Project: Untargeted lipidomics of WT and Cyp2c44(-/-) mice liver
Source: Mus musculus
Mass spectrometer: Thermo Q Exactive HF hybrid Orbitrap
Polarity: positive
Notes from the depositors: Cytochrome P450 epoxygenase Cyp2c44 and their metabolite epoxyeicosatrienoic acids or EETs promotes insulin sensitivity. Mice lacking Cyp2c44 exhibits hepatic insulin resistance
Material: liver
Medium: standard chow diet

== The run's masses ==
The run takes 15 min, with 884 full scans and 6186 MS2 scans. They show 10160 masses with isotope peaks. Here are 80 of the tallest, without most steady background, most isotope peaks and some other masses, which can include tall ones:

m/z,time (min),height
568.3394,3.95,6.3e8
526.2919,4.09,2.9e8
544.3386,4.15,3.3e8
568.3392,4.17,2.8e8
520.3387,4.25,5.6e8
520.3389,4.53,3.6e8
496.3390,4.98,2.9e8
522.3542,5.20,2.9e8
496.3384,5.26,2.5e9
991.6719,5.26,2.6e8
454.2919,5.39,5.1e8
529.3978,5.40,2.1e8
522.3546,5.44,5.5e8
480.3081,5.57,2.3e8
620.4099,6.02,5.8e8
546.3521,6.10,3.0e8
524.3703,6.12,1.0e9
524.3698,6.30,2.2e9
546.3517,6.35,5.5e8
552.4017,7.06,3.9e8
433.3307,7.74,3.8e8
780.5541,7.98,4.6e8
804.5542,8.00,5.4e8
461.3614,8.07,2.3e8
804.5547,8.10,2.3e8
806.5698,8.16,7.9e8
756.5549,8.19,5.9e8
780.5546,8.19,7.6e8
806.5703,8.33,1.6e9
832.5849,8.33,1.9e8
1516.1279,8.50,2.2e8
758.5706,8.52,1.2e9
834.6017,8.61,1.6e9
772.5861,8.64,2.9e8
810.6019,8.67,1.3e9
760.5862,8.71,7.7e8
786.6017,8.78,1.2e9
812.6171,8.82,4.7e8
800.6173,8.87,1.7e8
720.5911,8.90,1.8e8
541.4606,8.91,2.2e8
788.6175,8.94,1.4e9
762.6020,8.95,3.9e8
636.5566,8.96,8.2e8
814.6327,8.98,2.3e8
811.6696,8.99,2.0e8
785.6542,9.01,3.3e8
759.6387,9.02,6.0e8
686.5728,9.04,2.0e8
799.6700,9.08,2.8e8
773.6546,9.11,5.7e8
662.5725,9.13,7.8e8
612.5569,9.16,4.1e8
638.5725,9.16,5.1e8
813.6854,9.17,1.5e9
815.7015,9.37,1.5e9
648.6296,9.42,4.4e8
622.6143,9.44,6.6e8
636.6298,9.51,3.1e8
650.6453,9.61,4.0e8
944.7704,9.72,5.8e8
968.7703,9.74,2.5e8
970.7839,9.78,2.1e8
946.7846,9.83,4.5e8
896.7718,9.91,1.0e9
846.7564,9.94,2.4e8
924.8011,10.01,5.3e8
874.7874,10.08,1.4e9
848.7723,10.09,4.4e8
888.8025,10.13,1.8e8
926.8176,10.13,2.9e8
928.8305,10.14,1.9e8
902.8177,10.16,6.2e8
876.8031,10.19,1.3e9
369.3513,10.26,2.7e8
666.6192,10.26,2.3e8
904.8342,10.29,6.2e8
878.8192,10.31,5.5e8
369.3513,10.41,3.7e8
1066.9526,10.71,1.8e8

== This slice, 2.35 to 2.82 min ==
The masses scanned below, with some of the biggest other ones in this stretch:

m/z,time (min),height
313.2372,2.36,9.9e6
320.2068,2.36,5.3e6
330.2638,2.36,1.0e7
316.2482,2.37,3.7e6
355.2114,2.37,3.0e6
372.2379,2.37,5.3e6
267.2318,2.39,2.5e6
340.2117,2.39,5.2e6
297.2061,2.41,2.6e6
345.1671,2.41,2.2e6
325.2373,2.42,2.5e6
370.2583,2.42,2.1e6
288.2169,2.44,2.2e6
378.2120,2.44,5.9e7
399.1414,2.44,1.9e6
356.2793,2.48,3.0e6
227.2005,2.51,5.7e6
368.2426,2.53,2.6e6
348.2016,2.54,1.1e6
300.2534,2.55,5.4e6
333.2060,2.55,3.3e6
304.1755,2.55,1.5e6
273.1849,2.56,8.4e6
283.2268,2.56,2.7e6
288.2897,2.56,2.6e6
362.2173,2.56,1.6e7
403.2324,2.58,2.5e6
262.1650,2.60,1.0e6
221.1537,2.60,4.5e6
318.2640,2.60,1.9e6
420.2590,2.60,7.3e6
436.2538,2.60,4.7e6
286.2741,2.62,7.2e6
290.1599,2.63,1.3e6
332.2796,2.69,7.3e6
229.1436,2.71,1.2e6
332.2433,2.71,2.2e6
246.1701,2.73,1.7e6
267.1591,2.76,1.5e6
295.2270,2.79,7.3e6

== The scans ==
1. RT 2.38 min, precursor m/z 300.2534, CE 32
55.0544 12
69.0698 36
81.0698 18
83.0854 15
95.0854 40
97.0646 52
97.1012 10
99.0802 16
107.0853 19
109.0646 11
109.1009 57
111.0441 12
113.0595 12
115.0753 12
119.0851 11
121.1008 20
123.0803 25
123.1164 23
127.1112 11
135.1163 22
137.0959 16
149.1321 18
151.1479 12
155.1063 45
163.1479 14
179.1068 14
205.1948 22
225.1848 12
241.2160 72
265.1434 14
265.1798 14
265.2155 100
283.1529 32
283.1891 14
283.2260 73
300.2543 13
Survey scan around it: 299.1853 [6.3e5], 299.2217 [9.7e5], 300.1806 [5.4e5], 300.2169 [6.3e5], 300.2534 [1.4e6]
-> C17H34NO3+; most likely C17H30O3 as [M+NH4]+. No structure assigned.
Peak assignments: 300.2543: precursor | 283.2260: C17H31O3+ loss of NH3 | 265.2155: C17H29O2+ loss of H2O + NH3 | 241.2160: C15H29O2+ loss of C2H5NO | 225.1848: C14H25O2+ loss of C3H9NO | 205.1948: C15H25+ | 163.1479: C12H19+ | 155.1063: C9H15O2+ | 151.1479: C11H19+ | 149.1321: C11H17+ | 137.0959: C9H13O+ | 135.1163: C10H15+ | 127.1112: C8H15O+ | 119.0851: C9H11+ | 115.0753: C6H11O2+ | 113.0595: C6H9O2+ | 111.0441: C6H7O2+ | 109.1009: C8H13+ | 109.0646: C7H9O+ | 107.0853: C8H11+ | 99.0802: C6H11O+ | 97.1012: C7H13+ | 97.0646: C6H9O+ | 95.0854: C7H11+ | 83.0854: C6H11+ | 81.0698: C6H9+ | 69.0698: C5H9+ | 55.0544: C4H7+

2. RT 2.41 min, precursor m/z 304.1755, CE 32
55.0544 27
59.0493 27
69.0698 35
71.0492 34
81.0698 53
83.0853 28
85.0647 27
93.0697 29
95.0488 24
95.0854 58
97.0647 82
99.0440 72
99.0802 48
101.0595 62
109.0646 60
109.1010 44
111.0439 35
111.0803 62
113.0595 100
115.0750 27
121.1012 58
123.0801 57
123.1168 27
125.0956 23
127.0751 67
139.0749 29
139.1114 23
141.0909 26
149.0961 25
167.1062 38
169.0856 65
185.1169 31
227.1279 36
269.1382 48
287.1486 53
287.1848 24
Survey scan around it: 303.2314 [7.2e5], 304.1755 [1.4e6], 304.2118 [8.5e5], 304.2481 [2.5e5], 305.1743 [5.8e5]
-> C14H26NO6+; most likely C14H22O6 as [M+NH4]+. No structure assigned.
Peak assignments: 287.1486: C14H23O6+ loss of NH3 | 269.1382: C14H21O5+ loss of H2O + NH3 | 227.1279: C12H19O4+ loss of C2H7NO2 | 185.1169: C10H17O3+ | 169.0856: C9H13O3+ | 167.1062: C10H15O2+ | 149.0961: C10H13O+ | 141.0909: C8H13O2+ | 139.1114: C9H15O+ | 139.0749: C8H11O2+ | 127.0751: C7H11O2+ | 125.0956: C8H13O+ | 115.0750: C6H11O2+ | 113.0595: C6H9O2+ | 111.0803: C7H11O+ | 111.0439: C6H7O2+ | 109.1010: C8H13+ | 109.0646: C7H9O+ | 101.0595: C5H9O2+ | 99.0802: C6H11O+ | 99.0440: C5H7O2+ | 97.0647: C6H9O+ | 95.0854: C7H11+ | 95.0488: C6H7O+ | 93.0697: C7H9+ | 85.0647: C5H9O+ | 83.0853: C6H11+ | 81.0698: C6H9+ | 71.0492: C4H7O+ | 69.0698: C5H9+ | 59.0493: C3H7O+ | 55.0544: C4H7+

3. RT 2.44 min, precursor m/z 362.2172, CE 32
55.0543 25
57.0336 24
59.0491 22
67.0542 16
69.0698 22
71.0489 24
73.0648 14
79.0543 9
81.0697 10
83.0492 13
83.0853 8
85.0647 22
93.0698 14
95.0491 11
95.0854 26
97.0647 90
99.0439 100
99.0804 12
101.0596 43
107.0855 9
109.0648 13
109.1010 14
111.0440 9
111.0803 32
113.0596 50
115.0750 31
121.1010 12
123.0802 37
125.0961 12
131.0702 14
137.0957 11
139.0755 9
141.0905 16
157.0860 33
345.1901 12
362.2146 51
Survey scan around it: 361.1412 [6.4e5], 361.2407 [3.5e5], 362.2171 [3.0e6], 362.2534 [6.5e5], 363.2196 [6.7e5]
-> C17H32NO7+; most likely C17H28O7 as [M+NH4]+. No structure assigned.
Peak assignments: 362.2146: precursor | 345.1901: C17H29O7+ loss of NH3 | 157.0860: C8H13O3+ | 141.0905: C8H13O2+ | 139.0755: C8H11O2+ | 137.0957: C9H13O+ | 131.0702: C6H11O3+ | 125.0961: C8H13O+ | 115.0750: C6H11O2+ | 113.0596: C6H9O2+ | 111.0803: C7H11O+ | 111.0440: C6H7O2+ | 109.1010: C8H13+ | 109.0648: C7H9O+ | 107.0855: C8H11+ | 101.0596: C5H9O2+ | 99.0804: C6H11O+ | 99.0439: C5H7O2+ | 97.0647: C6H9O+ | 95.0854: C7H11+ | 95.0491: C6H7O+ | 93.0698: C7H9+ | 85.0647: C5H9O+ | 83.0853: C6H11+ | 83.0492: C5H7O+ | 81.0697: C6H9+ | 79.0543: C6H7+ | 73.0648: C4H9O+ | 71.0489: C4H7O+ | 69.0698: C5H9+ | 67.0542: C5H7+ | 59.0491: C3H7O+ | 57.0336: C3H5O+ | 55.0543: C4H7+

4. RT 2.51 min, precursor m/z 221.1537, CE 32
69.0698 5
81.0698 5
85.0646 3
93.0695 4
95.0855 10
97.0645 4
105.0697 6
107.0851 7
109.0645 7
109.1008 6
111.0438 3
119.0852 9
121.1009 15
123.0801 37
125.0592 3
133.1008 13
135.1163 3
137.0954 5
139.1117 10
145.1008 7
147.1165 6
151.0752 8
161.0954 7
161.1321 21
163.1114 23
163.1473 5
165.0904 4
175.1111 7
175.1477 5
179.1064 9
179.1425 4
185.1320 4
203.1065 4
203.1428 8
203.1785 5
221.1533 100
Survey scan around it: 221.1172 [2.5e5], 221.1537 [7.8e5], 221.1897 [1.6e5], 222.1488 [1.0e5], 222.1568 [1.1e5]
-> Composition C14H21O2+; not identified further.
Peak assignments: 221.1533: precursor | 203.1428: C14H19O+ loss of H2O | 185.1320: C14H17+ loss of 2 H2O | 179.1425: C12H19O+ loss of C2H2O | 179.1064: C11H15O2+ loss of C3H6 | 175.1477: C13H19+ loss of CH2O2 | 175.1111: C12H15O+ loss of C2H6O | 165.0904: C10H13O2+ loss of C4H8 | 163.1473: C12H19+ loss of C2H2O2 | 163.1114: C11H15O+ loss of C3H6O | 161.1321: C12H17+ loss of C2H4O2 | 161.0954: C11H13O+ loss of C3H8O | 151.0752: C9H11O2+ loss of C5H10 | 147.1165: C11H15+ loss of C3H6O2 | 145.1008: C11H13+ loss of C3H8O2 | 139.1117: C9H15O+ loss of C5H6O | 137.0954: C9H13O+ loss of C5H8O | 135.1163: C10H15+ loss of C4H6O2 | 133.1008: C10H13+ loss of C4H8O2 | 125.0592: C7H9O2+ loss of C7H12 | 119.0852: C9H11+ | 111.0438: C6H7O2+ | 109.1008: C8H13+ | 109.0645: C7H9O+ | 107.0851: C8H11+ | 105.0697: C8H9+ | 97.0645: C6H9O+ | 95.0855: C7H11+ | 93.0695: C7H9+ | 85.0646: C5H9O+ | 81.0698: C6H9+ | 69.0698: C5H9+

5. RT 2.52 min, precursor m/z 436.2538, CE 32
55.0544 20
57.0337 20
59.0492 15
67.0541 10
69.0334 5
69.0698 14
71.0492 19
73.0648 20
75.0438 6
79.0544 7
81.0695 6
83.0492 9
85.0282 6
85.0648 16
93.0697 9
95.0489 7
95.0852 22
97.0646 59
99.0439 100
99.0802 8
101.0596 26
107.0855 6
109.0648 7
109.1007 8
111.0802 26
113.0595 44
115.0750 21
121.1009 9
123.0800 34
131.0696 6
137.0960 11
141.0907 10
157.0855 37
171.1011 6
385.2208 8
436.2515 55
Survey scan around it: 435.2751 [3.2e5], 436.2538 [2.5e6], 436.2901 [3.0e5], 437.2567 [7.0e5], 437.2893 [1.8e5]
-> C20H38NO9+; most likely C20H34O9 as [M+NH4]+. No structure assigned.
Peak assignments: 436.2515: precursor | 171.1011: C9H15O3+ | 157.0855: C8H13O3+ | 141.0907: C8H13O2+ | 137.0960: C9H13O+ | 131.0696: C6H11O3+ | 115.0750: C6H11O2+ | 113.0595: C6H9O2+ | 111.0802: C7H11O+ | 109.1007: C8H13+ | 109.0648: C7H9O+ | 107.0855: C8H11+ | 101.0596: C5H9O2+ | 99.0802: C6H11O+ | 99.0439: C5H7O2+ | 97.0646: C6H9O+ | 95.0852: C7H11+ | 95.0489: C6H7O+ | 93.0697: C7H9+ | 85.0648: C5H9O+ | 85.0282: C4H5O2+ | 83.0492: C5H7O+ | 81.0695: C6H9+ | 79.0544: C6H7+ | 75.0438: C3H7O2+ | 73.0648: C4H9O+ | 71.0492: C4H7O+ | 69.0698: C5H9+ | 69.0334: C4H5O+ | 67.0541: C5H7+ | 59.0492: C3H7O+ | 57.0337: C3H5O+ | 55.0544: C4H7+

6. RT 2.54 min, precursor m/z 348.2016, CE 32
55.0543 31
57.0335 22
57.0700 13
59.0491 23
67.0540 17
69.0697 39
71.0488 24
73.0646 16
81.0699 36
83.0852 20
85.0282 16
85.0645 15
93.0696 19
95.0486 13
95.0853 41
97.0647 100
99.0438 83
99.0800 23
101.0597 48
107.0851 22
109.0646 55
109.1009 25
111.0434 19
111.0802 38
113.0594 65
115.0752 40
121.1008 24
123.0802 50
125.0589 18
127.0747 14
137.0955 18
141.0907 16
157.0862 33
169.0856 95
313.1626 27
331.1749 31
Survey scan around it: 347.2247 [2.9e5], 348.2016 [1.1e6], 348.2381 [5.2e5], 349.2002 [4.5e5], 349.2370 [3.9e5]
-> C16H30NO7+; most likely C16H26O7 as [M+NH4]+. No structure assigned.
Peak assignments: 331.1749: C16H27O7+ loss of NH3 | 313.1626: C16H25O6+ loss of H2O + NH3 | 169.0856: C9H13O3+ | 157.0862: C8H13O3+ | 141.0907: C8H13O2+ | 137.0955: C9H13O+ | 127.0747: C7H11O2+ | 125.0589: C7H9O2+ | 115.0752: C6H11O2+ | 113.0594: C6H9O2+ | 111.0802: C7H11O+ | 111.0434: C6H7O2+ | 109.1009: C8H13+ | 109.0646: C7H9O+ | 107.0851: C8H11+ | 101.0597: C5H9O2+ | 99.0800: C6H11O+ | 99.0438: C5H7O2+ | 97.0647: C6H9O+ | 95.0853: C7H11+ | 95.0486: C6H7O+ | 93.0696: C7H9+ | 85.0645: C5H9O+ | 85.0282: C4H5O2+ | 83.0852: C6H11+ | 81.0699: C6H9+ | 73.0646: C4H9O+ | 71.0488: C4H7O+ | 69.0697: C5H9+ | 67.0540: C5H7+ | 59.0491: C3H7O+ | 57.0700: C4H9+ | 57.0335: C3H5O+ | 55.0543: C4H7+

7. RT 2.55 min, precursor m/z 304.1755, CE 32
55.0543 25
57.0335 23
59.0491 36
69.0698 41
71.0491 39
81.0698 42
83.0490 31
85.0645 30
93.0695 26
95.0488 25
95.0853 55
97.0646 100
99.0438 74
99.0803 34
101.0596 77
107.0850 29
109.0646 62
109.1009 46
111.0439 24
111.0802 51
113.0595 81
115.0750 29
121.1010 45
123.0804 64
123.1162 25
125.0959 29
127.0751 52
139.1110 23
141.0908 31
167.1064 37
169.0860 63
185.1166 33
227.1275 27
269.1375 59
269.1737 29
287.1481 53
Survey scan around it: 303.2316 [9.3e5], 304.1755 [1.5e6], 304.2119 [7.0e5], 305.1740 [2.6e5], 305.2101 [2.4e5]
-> Composition C14H26NO6+; not identified further.
Peak assignments: 287.1481: C14H23O6+ loss of NH3 | 269.1375: C14H21O5+ loss of H2O + NH3 | 227.1275: C12H19O4+ loss of C2H7NO2 | 185.1166: C10H17O3+ | 169.0860: C9H13O3+ | 167.1064: C10H15O2+ | 141.0908: C8H13O2+ | 139.1110: C9H15O+ | 127.0751: C7H11O2+ | 125.0959: C8H13O+ | 115.0750: C6H11O2+ | 113.0595: C6H9O2+ | 111.0802: C7H11O+ | 111.0439: C6H7O2+ | 109.1009: C8H13+ | 109.0646: C7H9O+ | 107.0850: C8H11+ | 101.0596: C5H9O2+ | 99.0803: C6H11O+ | 99.0438: C5H7O2+ | 97.0646: C6H9O+ | 95.0853: C7H11+ | 95.0488: C6H7O+ | 93.0695: C7H9+ | 85.0645: C5H9O+ | 83.0490: C5H7O+ | 81.0698: C6H9+ | 71.0491: C4H7O+ | 69.0698: C5H9+ | 59.0491: C3H7O+ | 57.0335: C3H5O+ | 55.0543: C4H7+

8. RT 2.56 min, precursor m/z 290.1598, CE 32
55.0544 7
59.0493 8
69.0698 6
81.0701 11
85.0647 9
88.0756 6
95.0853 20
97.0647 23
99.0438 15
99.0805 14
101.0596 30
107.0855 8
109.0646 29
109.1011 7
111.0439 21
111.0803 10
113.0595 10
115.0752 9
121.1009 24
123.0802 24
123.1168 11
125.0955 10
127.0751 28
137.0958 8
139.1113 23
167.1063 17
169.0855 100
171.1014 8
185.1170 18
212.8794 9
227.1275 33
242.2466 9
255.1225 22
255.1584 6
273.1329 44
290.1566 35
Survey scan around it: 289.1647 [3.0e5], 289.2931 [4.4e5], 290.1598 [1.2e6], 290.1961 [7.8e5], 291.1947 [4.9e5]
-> Composition C13H24NO6+; not identified further.
Peak assignments: 290.1566: precursor | 273.1329: C13H21O6+ loss of NH3 | 255.1225: C13H19O5+ loss of H2O + NH3 | 227.1275: C12H19O4+ loss of CH5NO2 | 185.1170: C10H17O3+ | 171.1014: C9H15O3+ | 169.0855: C9H13O3+ | 167.1063: C10H15O2+ | 139.1113: C9H15O+ | 137.0958: C9H13O+ | 127.0751: C7H11O2+ | 125.0955: C8H13O+ | 115.0752: C6H11O2+ | 113.0595: C6H9O2+ | 111.0803: C7H11O+ | 111.0439: C6H7O2+ | 109.1011: C8H13+ | 109.0646: C7H9O+ | 107.0855: C8H11+ | 101.0596: C5H9O2+ | 99.0805: C6H11O+ | 99.0438: C5H7O2+ | 97.0647: C6H9O+ | 95.0853: C7H11+ | 85.0647: C5H9O+ | 81.0701: C6H9+ | 69.0698: C5H9+ | 59.0493: C3H7O+ | 55.0544: C4H7+

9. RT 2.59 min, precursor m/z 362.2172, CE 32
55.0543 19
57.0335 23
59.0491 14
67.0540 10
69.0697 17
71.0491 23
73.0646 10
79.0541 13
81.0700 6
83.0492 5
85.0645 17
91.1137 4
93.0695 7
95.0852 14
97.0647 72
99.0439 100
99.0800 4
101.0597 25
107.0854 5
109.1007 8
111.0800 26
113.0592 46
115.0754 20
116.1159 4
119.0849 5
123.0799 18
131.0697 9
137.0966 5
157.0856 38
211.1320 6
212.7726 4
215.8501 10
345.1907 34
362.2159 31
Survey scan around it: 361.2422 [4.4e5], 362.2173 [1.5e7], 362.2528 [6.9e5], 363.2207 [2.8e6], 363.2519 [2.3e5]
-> C17H32NO7+; most likely C17H28O7 as [M+NH4]+. No structure assigned.
Peak assignments: 362.2159: precursor | 345.1907: C17H29O7+ loss of NH3 | 211.1320: C12H19O3+ | 157.0856: C8H13O3+ | 137.0966: C9H13O+ | 131.0697: C6H11O3+ | 119.0849: C9H11+ | 115.0754: C6H11O2+ | 113.0592: C6H9O2+ | 111.0800: C7H11O+ | 109.1007: C8H13+ | 107.0854: C8H11+ | 101.0597: C5H9O2+ | 99.0800: C6H11O+ | 99.0439: C5H7O2+ | 97.0647: C6H9O+ | 95.0852: C7H11+ | 93.0695: C7H9+ | 85.0645: C5H9O+ | 83.0492: C5H7O+ | 81.0700: C6H9+ | 79.0541: C6H7+ | 73.0646: C4H9O+ | 71.0491: C4H7O+ | 69.0697: C5H9+ | 67.0540: C5H7+ | 59.0491: C3H7O+ | 57.0335: C3H5O+ | 55.0543: C4H7+

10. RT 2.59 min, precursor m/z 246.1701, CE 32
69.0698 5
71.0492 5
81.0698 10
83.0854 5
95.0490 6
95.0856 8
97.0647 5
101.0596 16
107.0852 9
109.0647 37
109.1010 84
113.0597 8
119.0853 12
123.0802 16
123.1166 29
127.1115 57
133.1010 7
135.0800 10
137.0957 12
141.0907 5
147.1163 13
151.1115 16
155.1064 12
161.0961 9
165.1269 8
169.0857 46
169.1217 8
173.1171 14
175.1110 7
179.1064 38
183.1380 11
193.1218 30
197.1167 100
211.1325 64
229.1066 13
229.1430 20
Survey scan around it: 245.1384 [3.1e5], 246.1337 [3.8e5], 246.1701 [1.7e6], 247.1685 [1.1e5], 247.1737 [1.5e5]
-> Composition C12H24NO4+; not identified further. Class: Keto acids and derivatives.
Peak assignments: 229.1430: C12H21O4+ loss of NH3 | 211.1325: C12H19O3+ loss of H2O + NH3 | 197.1167: C11H17O3+ | 193.1218: C12H17O2+ loss of 2 H2O + NH3 | 183.1380: C11H19O2+ loss of CH5NO2 | 179.1064: C11H15O2+ | 175.1110: C12H15O+ | 173.1171: C9H17O3+ loss of C3H7NO | 169.1217: C10H17O2+ loss of C2H7NO2 | 169.0857: C9H13O3+ | 165.1269: C11H17O+ | 161.0961: C11H13O+ | 155.1064: C9H15O2+ loss of C3H9NO2 | 151.1115: C10H15O+ | 147.1163: C11H15+ | 141.0907: C8H13O2+ | 137.0957: C9H13O+ | 135.0800: C9H11O+ | 133.1010: C10H13+ | 127.1115: C8H15O+ | 119.0853: C9H11+ | 113.0597: C6H9O2+ | 109.1010: C8H13+ | 109.0647: C7H9O+ | 107.0852: C8H11+ | 101.0596: C5H9O2+ | 97.0647: C6H9O+ | 95.0856: C7H11+ | 95.0490: C6H7O+ | 83.0854: C6H11+ | 81.0698: C6H9+ | 71.0492: C4H7O+ | 69.0698: C5H9+

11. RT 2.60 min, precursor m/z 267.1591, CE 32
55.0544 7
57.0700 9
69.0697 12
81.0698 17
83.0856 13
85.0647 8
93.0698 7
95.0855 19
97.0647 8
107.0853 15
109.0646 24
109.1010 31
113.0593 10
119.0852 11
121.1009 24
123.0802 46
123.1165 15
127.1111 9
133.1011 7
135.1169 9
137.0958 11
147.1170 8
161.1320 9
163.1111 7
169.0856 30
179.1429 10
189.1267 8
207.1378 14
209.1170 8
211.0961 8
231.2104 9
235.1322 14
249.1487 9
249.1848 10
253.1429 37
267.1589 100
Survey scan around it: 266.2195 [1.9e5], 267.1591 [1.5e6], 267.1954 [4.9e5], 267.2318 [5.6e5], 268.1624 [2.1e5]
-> Composition C15H23O4+; not identified further.
Peak assignments: 267.1589: precursor | 253.1429: C14H21O4+ loss of CH2 | 249.1487: C15H21O3+ loss of H2O | 235.1322: C14H19O3+ loss of CH4O | 211.0961: C11H15O4+ loss of C4H8 | 209.1170: C12H17O3+ loss of C3H6O | 207.1378: C13H19O2+ loss of C2H4O2 | 189.1267: C13H17O+ loss of C2H6O3 | 179.1429: C12H19O+ loss of C3H4O3 | 169.0856: C9H13O3+ loss of C6H10O | 163.1111: C11H15O+ | 161.1320: C12H17+ | 147.1170: C11H15+ | 137.0958: C9H13O+ | 135.1169: C10H15+ | 133.1011: C10H13+ | 127.1111: C8H15O+ | 119.0852: C9H11+ | 113.0593: C6H9O2+ | 109.1010: C8H13+ | 109.0646: C7H9O+ | 107.0853: C8H11+ | 97.0647: C6H9O+ | 95.0855: C7H11+ | 93.0698: C7H9+ | 85.0647: C5H9O+ | 83.0856: C6H11+ | 81.0698: C6H9+ | 69.0697: C5H9+ | 57.0700: C4H9+ | 55.0544: C4H7+

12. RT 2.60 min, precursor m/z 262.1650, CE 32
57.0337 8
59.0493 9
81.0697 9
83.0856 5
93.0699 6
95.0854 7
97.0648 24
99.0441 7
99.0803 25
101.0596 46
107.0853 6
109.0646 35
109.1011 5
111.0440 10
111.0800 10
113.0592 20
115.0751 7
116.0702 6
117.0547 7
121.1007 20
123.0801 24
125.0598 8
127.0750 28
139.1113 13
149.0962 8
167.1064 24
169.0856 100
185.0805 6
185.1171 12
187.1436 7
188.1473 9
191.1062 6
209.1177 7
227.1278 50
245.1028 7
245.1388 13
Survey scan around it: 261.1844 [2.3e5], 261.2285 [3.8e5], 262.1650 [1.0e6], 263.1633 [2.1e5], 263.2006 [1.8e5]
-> Composition C12H24NO5+; not identified further.
Peak assignments: 245.1388: C12H21O5+ loss of NH3 | 227.1278: C12H19O4+ loss of H2O + NH3 | 209.1177: C12H17O3+ loss of 2 H2O + NH3 | 191.1062: C12H15O2+ | 185.1171: C10H17O3+ loss of C2H7NO2 | 185.0805: C9H13O4+ | 169.0856: C9H13O3+ | 167.1064: C10H15O2+ | 149.0962: C10H13O+ | 139.1113: C9H15O+ | 127.0750: C7H11O2+ | 125.0598: C7H9O2+ | 117.0547: C5H9O3+ | 115.0751: C6H11O2+ | 113.0592: C6H9O2+ | 111.0800: C7H11O+ | 111.0440: C6H7O2+ | 109.1011: C8H13+ | 109.0646: C7H9O+ | 107.0853: C8H11+ | 101.0596: C5H9O2+ | 99.0803: C6H11O+ | 99.0441: C5H7O2+ | 97.0648: C6H9O+ | 95.0854: C7H11+ | 93.0699: C7H9+ | 83.0856: C6H11+ | 81.0697: C6H9+ | 59.0493: C3H7O+ | 57.0337: C3H5O+

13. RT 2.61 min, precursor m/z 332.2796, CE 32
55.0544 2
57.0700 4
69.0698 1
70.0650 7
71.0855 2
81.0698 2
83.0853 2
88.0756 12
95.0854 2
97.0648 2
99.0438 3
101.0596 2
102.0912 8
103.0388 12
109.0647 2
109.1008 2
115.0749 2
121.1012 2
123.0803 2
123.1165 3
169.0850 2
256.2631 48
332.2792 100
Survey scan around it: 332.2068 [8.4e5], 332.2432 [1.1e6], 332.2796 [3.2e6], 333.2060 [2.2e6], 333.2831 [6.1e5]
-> Composition C18H38NO4+; not identified further.
Peak assignments: 332.2792: precursor | 256.2631: C16H34NO+ loss of C2H4O3 | 169.0850: C9H13O3+ | 103.0388: C4H7O3+ | 101.0596: C5H9O2+ | 99.0438: C5H7O2+ | 97.0648: C6H9O+ | 95.0854: C7H11+ | 83.0853: C6H11+ | 57.0700: C4H9+

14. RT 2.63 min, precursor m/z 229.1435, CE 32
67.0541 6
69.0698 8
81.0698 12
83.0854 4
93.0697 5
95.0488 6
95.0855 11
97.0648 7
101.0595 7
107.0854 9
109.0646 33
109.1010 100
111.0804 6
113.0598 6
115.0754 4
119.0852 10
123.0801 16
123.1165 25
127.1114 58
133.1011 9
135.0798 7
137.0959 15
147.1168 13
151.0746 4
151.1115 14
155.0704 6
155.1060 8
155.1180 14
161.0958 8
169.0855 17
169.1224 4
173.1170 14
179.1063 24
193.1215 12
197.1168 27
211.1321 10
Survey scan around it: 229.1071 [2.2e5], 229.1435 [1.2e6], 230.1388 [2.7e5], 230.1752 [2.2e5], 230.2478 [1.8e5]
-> Composition C12H21O4+; not identified further.
Peak assignments: 211.1321: C12H19O3+ loss of H2O | 197.1168: C11H17O3+ loss of CH4O | 193.1215: C12H17O2+ loss of 2 H2O | 179.1063: C11H15O2+ | 173.1170: C9H17O3+ loss of C3H4O | 169.1224: C10H17O2+ loss of C2H4O2 | 169.0855: C9H13O3+ loss of C3H8O | 161.0958: C11H13O+ | 155.1060: C9H15O2+ loss of C3H6O2 | 155.0704: C8H11O3+ loss of C4H10O | 151.1115: C10H15O+ loss of C2H6O3 | 151.0746: C9H11O2+ | 147.1168: C11H15+ | 137.0959: C9H13O+ loss of C3H8O3 | 135.0798: C9H11O+ | 133.1011: C10H13+ | 127.1114: C8H15O+ | 119.0852: C9H11+ | 115.0754: C6H11O2+ | 113.0598: C6H9O2+ | 111.0804: C7H11O+ | 109.1010: C8H13+ | 109.0646: C7H9O+ | 107.0854: C8H11+ | 101.0595: C5H9O2+ | 97.0648: C6H9O+ | 95.0855: C7H11+ | 95.0488: C6H7O+ | 93.0697: C7H9+ | 83.0854: C6H11+ | 81.0698: C6H9+ | 69.0698: C5H9+ | 67.0541: C5H7+

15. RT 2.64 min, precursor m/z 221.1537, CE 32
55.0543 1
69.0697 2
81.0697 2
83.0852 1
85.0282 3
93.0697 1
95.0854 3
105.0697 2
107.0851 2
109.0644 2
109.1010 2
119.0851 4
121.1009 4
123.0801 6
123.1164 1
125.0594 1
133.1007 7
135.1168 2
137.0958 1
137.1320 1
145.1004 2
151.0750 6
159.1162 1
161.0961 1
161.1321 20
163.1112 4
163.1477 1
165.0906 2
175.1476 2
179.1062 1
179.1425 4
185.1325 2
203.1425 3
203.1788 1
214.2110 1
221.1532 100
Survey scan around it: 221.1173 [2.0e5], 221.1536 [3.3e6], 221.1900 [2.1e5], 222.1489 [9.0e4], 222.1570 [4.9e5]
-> Composition C14H21O2+; not identified further.
Peak assignments: 221.1532: precursor | 203.1425: C14H19O+ loss of H2O | 185.1325: C14H17+ loss of 2 H2O | 179.1425: C12H19O+ loss of C2H2O | 179.1062: C11H15O2+ loss of C3H6 | 175.1476: C13H19+ loss of CH2O2 | 165.0906: C10H13O2+ loss of C4H8 | 163.1477: C12H19+ loss of C2H2O2 | 163.1112: C11H15O+ loss of C3H6O | 161.1321: C12H17+ loss of C2H4O2 | 161.0961: C11H13O+ loss of C3H8O | 159.1162: C12H15+ loss of C2H6O2 | 151.0750: C9H11O2+ loss of C5H10 | 145.1004: C11H13+ loss of C3H8O2 | 137.1320: C10H17+ loss of C4H4O2 | 137.0958: C9H13O+ loss of C5H8O | 135.1168: C10H15+ loss of C4H6O2 | 133.1007: C10H13+ loss of C4H8O2 | 125.0594: C7H9O2+ loss of C7H12 | 119.0851: C9H11+ | 109.1010: C8H13+ | 109.0644: C7H9O+ | 107.0851: C8H11+ | 105.0697: C8H9+ | 95.0854: C7H11+ | 93.0697: C7H9+ | 85.0282: C4H5O2+ | 83.0852: C6H11+ | 81.0697: C6H9+ | 69.0697: C5H9+ | 55.0543: C4H7+

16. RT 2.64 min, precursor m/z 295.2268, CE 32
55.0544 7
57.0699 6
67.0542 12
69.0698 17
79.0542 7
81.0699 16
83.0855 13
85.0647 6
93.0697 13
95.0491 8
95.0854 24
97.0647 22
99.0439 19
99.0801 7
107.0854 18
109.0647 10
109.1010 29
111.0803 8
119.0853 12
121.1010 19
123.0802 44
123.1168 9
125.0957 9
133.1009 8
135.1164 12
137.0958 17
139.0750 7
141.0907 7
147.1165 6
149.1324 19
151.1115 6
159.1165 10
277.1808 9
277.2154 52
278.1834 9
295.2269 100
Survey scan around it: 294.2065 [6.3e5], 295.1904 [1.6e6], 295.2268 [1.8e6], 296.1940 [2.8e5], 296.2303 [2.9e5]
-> Composition C18H31O3+; not identified further.
Peak assignments: 295.2269: precursor | 277.2154: C18H29O2+ loss of H2O | 159.1165: C12H15+ | 151.1115: C10H15O+ | 149.1324: C11H17+ | 147.1165: C11H15+ | 141.0907: C8H13O2+ | 139.0750: C8H11O2+ | 137.0958: C9H13O+ | 135.1164: C10H15+ | 133.1009: C10H13+ | 125.0957: C8H13O+ | 119.0853: C9H11+ | 111.0803: C7H11O+ | 109.1010: C8H13+ | 109.0647: C7H9O+ | 107.0854: C8H11+ | 99.0801: C6H11O+ | 99.0439: C5H7O2+ | 97.0647: C6H9O+ | 95.0854: C7H11+ | 95.0491: C6H7O+ | 93.0697: C7H9+ | 85.0647: C5H9O+ | 83.0855: C6H11+ | 81.0699: C6H9+ | 79.0542: C6H7+ | 69.0698: C5H9+ | 67.0542: C5H7+ | 57.0699: C4H9+ | 55.0544: C4H7+

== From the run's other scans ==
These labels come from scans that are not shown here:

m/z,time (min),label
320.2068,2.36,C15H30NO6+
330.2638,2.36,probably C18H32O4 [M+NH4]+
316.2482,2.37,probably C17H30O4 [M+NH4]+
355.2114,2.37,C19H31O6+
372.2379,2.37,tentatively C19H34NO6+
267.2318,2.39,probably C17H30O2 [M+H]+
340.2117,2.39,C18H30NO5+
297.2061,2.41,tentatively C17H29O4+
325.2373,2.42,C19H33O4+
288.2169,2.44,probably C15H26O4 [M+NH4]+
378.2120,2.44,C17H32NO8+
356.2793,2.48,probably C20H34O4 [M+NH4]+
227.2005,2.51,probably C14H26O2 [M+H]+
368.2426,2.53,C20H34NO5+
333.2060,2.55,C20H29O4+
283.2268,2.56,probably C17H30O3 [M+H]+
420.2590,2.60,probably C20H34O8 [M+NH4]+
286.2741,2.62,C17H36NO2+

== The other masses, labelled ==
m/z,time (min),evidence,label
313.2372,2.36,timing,probably [M+H]+ of the molecule that gives 330.2638 (C18H32O4)
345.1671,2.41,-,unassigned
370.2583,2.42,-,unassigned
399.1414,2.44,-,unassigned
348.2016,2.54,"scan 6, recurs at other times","probably C16H26O7 [M+NH4]+ (perhaps background, or a peak's tail)"
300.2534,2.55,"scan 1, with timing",probably [M+NH4]+ of the molecule that gives 283.2268 (C17H30O3)
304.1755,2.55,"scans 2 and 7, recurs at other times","probably C14H22O6 [M+NH4]+ (perhaps background, or a peak's tail)"
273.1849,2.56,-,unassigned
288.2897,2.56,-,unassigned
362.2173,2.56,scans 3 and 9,probably C17H28O7 [M+NH4]+
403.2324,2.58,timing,probably [M+H]+ of the molecule that gives 420.2590 (C20H34O8)
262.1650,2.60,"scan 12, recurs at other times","C12H24NO5+ (perhaps background, or a peak's tail)"
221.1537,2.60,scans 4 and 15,C14H21O2+
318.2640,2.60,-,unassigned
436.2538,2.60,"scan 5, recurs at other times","probably C20H34O9 [M+NH4]+ (perhaps background, or a peak's tail)"
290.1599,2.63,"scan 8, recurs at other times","C13H24NO6+ (perhaps background, or a peak's tail)"
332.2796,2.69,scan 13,C18H38NO4+
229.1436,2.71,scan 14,C12H21O4+
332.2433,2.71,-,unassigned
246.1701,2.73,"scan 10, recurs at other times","C12H24NO4+ (perhaps background, or a peak's tail)"
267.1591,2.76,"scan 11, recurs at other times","C15H23O4+ (perhaps background, or a peak's tail)"
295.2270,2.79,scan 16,C18H31O3+

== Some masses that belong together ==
- At 2.36 min, 2 masses probably come from one molecule, C18H32O4: 330.2638 [M+NH4]+ and 313.2372 [M+H]+.
- At 2.56 min, 2 masses probably come from one molecule, C17H30O3: 283.2268 [M+H]+ and 300.2534 [M+NH4]+.
- At 2.60 min, 2 masses probably come from one molecule, C20H34O8: 420.2590 [M+NH4]+ and 403.2324 [M+H]+.